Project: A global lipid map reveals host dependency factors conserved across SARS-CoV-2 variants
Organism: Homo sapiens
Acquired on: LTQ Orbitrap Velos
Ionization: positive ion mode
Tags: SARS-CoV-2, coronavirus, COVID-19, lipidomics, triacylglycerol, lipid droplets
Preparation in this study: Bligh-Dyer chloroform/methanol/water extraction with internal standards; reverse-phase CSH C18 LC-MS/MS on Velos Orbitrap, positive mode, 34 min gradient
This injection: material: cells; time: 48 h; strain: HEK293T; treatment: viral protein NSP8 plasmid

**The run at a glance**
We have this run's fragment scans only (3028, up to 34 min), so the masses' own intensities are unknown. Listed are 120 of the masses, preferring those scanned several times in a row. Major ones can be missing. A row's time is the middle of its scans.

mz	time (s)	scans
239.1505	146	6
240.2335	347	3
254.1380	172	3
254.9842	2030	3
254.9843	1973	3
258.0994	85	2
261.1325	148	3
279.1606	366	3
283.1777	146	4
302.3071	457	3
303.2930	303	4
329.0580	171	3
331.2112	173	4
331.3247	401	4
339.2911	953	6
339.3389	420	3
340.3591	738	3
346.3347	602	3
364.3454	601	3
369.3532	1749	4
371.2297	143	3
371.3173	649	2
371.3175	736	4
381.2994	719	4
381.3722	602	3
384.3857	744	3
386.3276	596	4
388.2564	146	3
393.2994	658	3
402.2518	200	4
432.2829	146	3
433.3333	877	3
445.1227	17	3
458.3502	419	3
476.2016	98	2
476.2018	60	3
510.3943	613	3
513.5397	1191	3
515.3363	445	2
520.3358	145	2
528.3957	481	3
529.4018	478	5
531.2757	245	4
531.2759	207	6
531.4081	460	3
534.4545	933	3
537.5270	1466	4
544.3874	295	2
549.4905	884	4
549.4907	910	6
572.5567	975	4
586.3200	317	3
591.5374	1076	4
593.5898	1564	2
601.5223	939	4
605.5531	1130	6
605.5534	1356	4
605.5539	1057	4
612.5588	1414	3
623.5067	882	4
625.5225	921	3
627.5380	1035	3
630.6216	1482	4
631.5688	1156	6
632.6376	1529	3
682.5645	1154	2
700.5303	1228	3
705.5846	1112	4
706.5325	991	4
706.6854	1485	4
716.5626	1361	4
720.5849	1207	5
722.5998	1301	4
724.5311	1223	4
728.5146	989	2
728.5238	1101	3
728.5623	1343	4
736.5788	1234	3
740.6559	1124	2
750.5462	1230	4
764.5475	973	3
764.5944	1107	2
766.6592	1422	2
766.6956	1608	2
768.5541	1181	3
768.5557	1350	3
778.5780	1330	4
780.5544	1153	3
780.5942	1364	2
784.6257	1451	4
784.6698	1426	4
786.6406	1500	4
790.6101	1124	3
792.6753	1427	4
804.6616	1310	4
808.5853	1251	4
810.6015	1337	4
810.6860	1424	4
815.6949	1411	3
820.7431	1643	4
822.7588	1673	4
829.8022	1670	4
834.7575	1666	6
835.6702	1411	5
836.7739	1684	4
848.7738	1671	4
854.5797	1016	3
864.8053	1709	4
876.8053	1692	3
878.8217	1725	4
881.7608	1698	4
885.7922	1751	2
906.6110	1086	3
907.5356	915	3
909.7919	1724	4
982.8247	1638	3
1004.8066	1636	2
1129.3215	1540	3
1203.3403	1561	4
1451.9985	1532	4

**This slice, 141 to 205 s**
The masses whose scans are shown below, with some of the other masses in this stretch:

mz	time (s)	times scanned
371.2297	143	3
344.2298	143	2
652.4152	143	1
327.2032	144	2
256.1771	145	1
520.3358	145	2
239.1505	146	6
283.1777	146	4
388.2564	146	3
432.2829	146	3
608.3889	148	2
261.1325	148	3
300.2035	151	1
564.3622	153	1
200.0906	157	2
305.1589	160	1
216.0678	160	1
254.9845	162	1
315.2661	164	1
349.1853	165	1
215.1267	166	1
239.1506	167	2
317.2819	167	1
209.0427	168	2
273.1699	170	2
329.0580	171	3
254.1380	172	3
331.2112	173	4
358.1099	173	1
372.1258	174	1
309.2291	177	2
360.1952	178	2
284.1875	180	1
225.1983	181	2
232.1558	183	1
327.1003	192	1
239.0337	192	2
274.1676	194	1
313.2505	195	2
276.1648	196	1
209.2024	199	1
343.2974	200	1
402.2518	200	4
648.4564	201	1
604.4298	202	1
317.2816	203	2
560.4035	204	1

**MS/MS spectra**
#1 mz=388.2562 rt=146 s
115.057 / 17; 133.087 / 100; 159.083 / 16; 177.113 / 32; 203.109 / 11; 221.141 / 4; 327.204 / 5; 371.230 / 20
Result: [M+NH4]+ of C16H34O9, probably Octaethylene glycol, OCCOCCOCCOCCOCCOCCOCCOCCO. Confidence 0.89. Class: Organooxygen compounds.
Fragment ions:
- m/z 371.230 C16H35O9+ (NH3 lost)
- m/z 327.204 C14H31O8+ (piece *OCCOCCOCCOCCOCCOCCOCCO)
- m/z 177.113 C8H17O4+ (piece *CCOCCOCCOCCO)
- m/z 133.087 C6H13O3+ (piece *CCOCCOCCO)
Possible structures for C16H34O9 [M+NH4]+ (probability):
- Octaethylene glycol, OCCOCCOCCOCCOCCOCCOCCOCCO: 89%
- other: 11%

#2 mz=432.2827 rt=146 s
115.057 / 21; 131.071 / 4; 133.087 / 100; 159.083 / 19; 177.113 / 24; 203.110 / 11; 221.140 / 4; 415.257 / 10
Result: [M+NH4]+ of C18H38O10, probably Nonaethylene glycol, OCCOCCOCCOCCOCCOCCOCCOCCOCCO. Confidence 0.89. Class: Organooxygen compounds.
Fragment ions:
- m/z 415.257 C18H39O10+ (NH3 lost)
- m/z 221.140 C10H21O5+ (piece *CCOCCOCCOCCOCCO)
- m/z 177.113 C8H17O4+ (piece *CCOCCOCCOCCO)
- m/z 133.087 C6H13O3+ (piece *CCOCCOCCO)
- m/z 131.071 C6H11O3+
Possible structures for C18H38O10 [M+NH4]+ (probability):
- Nonaethylene glycol, OCCOCCOCCOCCOCCOCCOCCOCCOCCO: 89%
- other: 11%

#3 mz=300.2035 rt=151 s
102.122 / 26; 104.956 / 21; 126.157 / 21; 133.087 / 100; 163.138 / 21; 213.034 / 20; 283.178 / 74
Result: Ion formula probably C12H30NO7+. A better scan would help confirm this.

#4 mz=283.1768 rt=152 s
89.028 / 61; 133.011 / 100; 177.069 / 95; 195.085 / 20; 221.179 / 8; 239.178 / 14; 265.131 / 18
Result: Ion formula probably C12H27O7+. A better scan would help confirm this. Some main peaks are unassigned, so the spectrum may be mixed.

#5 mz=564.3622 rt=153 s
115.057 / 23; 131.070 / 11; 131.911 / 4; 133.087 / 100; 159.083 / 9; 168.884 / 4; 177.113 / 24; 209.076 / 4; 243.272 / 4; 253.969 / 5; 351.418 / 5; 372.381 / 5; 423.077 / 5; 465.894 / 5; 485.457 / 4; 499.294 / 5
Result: [M+NH4]+ of C24H50O13, probably dodecaethylene glycol, OCCOCCOCCOCCOCCOCCOCCOCCOCCOCCOCCOCCO. Confidence 0.85. Class: Organooxygen compounds. A better scan would help confirm this.
Fragment ions:
- m/z 177.113 C8H17O4+ (piece *CCOCCOCCOCCO)
- m/z 133.087 C6H13O3+ (piece *CCOCCOCCO)
- m/z 131.070 C6H11O3+
Possible structures for C24H50O13 [M+NH4]+ (probability):
- dodecaethylene glycol, OCCOCCOCCOCCOCCOCCOCCOCCOCCOCCOCCOCCO: 85%
- other: 15%

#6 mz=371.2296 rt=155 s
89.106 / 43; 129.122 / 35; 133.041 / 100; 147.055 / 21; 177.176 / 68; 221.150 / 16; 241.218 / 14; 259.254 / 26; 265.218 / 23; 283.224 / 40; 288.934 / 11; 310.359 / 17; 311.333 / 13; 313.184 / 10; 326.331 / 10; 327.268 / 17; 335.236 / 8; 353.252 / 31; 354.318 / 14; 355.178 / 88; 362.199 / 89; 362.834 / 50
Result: Comes out with scan 1, and the two masses fit one molecule, C16H34O9, as [M+NH4]+ there and [M+H]+ here. The ion is then C16H35O9+.

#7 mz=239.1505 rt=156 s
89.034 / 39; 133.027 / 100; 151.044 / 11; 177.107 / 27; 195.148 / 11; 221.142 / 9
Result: Composition C10H23O6+; not identified further. A better scan would help confirm this. Some main peaks are unassigned, so the spectrum may be mixed.

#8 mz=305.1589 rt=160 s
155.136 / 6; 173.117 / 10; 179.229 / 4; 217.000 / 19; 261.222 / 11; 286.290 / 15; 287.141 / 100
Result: Ion formula probably C12H26NaO7+. This ion alone may not settle the call. Some main peaks are unassigned, so the spectrum may be mixed.

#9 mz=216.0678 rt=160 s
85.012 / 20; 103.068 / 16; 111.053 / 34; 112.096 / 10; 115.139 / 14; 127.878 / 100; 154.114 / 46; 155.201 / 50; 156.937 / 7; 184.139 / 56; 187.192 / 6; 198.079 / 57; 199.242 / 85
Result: Ion formula probably C7H15NNaO3S+. A better scan would help confirm this. Some main peaks are unassigned, so the spectrum may be mixed.

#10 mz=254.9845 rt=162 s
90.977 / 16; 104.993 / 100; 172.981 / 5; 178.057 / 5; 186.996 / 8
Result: Reads as salt cluster ion (C5H7O6Na4+). Confidence 0.97.

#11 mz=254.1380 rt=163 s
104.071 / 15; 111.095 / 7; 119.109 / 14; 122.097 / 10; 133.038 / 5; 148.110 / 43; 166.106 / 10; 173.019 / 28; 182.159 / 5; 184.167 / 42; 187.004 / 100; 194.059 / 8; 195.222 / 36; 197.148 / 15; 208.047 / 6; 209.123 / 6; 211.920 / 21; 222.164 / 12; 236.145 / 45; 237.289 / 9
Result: Ion formula probably C11H21NNaO4+. This ion alone may not settle the call. Some main peaks are unassigned, so the spectrum may be mixed.

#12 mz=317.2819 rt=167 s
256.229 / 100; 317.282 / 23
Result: Ion formula probably C17H37N2O3+. A better scan would help confirm this. Confidence 0.66.
Fragment ions:
- m/z 317.282 C17H37N2O3+ (precursor)
- m/z 256.229 C15H30NO2+ (C2H7NO lost)
Possible structures for C17H36N2O3 [M+H]+ (probability):
- O=C(CCCCCCCCCCCO)NCCCNCCO (in silico): 5%
- CCCCCCCCCC(O)CC(=O)NCCCNCCO (in silico): 5%
- other: 90%

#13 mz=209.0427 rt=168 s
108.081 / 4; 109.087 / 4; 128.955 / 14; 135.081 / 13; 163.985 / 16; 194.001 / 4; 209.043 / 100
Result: Precursor loses C2H7N to 163.985.

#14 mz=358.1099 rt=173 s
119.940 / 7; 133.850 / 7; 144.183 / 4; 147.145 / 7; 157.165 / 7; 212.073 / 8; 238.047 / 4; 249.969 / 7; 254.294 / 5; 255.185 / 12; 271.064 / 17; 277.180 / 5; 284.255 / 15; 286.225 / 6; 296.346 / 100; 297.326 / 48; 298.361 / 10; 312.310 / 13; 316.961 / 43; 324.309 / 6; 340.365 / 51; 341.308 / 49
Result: Ion formula probably C16H22Cl2N3O2+. A better scan would help confirm this. Some main peaks are unassigned, so the spectrum may be mixed.

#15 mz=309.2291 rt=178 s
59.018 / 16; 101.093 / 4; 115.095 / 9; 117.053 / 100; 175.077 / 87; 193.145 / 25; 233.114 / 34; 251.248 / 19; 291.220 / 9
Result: Composition C15H33O6+; not identified further. A better scan would help confirm this. Some main peaks are unassigned, so the spectrum may be mixed.

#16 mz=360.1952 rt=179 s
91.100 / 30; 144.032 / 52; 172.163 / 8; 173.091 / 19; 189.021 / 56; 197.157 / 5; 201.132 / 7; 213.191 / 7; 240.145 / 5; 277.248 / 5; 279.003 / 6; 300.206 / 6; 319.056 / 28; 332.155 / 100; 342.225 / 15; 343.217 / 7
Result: Composition C20H22N7+; not identified further. A better scan would help confirm this. Some main peaks are unassigned, so the spectrum may be mixed.

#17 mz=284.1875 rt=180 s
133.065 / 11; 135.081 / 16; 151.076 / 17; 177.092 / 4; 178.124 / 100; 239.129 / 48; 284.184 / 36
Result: Candidate ion formulas, none certain: C15H26NO4+, score 0.66. Assuming C15H26NO4+: fragment formulas: 239.129 C13H19O4+, 178.124 C11H16NO+, 151.076 C9H11O2+, 135.081 C9H11O+, 133.065 C9H9O+. Precursor loses C2H7N to 239.129.

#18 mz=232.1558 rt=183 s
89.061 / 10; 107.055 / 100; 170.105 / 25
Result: Ion formula probably C11H22NO4+. A better scan would help confirm this. Some main peaks are unassigned, so the spectrum may be mixed.

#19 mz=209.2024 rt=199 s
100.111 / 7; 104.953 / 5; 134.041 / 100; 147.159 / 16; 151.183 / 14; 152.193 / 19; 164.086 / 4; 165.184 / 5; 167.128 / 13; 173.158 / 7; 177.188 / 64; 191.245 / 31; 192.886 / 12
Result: Ion formula probably C13H25N2+. A better scan would help confirm this. Some main peaks are unassigned, so the spectrum may be mixed.

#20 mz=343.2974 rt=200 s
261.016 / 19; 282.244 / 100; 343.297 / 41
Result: Ion formula probably C19H39N2O3+. A better scan would help confirm this. Confidence 0.88.
Fragment ions:
- m/z 343.297 C19H39N2O3+ (precursor)
- m/z 282.244 C17H32NO2+ (C2H7NO lost)

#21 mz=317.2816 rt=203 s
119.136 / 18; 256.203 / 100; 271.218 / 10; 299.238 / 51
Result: Composition C17H37N2O3+; not identified further. A better scan would help confirm this.

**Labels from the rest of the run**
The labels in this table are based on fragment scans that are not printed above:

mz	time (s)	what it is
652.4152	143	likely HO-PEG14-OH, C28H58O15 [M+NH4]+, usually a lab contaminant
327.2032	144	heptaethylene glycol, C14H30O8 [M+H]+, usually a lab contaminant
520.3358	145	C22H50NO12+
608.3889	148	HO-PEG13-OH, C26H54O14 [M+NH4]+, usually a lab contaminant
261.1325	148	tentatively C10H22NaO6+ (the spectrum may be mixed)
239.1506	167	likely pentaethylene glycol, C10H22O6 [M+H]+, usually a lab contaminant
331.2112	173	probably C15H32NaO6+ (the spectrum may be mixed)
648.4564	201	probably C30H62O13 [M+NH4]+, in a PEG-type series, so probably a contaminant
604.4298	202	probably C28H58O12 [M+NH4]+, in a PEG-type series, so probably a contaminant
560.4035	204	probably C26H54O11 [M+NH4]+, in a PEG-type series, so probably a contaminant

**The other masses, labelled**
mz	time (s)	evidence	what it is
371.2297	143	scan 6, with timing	probably [M+H]+ of the molecule that gives 388.2564 (likely Octaethylene glycol), usually a lab contaminant
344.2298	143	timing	probably [M+NH4]+ of the molecule that gives 327.2032 (heptaethylene glycol), usually a lab contaminant
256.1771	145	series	probably an ethoxylated polymer, one of a series with steps of C2H4O
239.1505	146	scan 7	probably C10H23O6+ (the spectrum may be mixed)
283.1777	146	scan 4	tentatively C12H27O7+ (the spectrum may be mixed)
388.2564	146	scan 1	likely Octaethylene glycol, C16H34O9 [M+NH4]+, usually a lab contaminant
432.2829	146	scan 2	likely Nonaethylene glycol, C18H38O10 [M+NH4]+, usually a lab contaminant
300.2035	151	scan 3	tentatively C12H30NO7+, in a PEG-type series, so probably a contaminant
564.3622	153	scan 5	likely dodecaethylene glycol, C24H50O13 [M+NH4]+, usually a lab contaminant
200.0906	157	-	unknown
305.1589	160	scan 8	tentatively C12H26NaO7+ (the spectrum may be mixed)
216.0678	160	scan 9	tentatively C7H15NNaO3S+ (the spectrum may be mixed)
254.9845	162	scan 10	probably a salt cluster ion
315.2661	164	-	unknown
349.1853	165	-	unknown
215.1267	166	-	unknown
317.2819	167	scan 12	tentatively C17H37N2O3+
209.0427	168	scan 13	unknown
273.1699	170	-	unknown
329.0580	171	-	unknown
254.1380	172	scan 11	tentatively C11H21NNaO4+ (the spectrum may be mixed)
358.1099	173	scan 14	tentatively C16H22Cl2N3O2+ (the spectrum may be mixed)
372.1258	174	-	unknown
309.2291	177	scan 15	probably C15H33O6+ (the spectrum may be mixed)
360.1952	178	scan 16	probably C20H22N7+ (the spectrum may be mixed)
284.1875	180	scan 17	unknown
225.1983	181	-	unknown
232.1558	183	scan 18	tentatively C11H22NO4+ (the spectrum may be mixed)
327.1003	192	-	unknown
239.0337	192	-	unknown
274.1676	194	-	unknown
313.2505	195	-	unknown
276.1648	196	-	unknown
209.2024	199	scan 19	tentatively C13H25N2+ (the spectrum may be mixed)
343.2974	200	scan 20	tentatively C19H39N2O3+
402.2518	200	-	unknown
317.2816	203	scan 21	probably C17H37N2O3+

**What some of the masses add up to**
- At 144 s, 2 masses probably come from one molecule, heptaethylene glycol (C14H30O8), usually a lab contaminant: 327.2032 [M+H]+ and 344.2298 [M+NH4]+.
- At 146 s, 2 masses probably come from one molecule, likely Octaethylene glycol (C16H34O9), usually a lab contaminant: 388.2564 [M+NH4]+ and 371.2297 [M+H]+.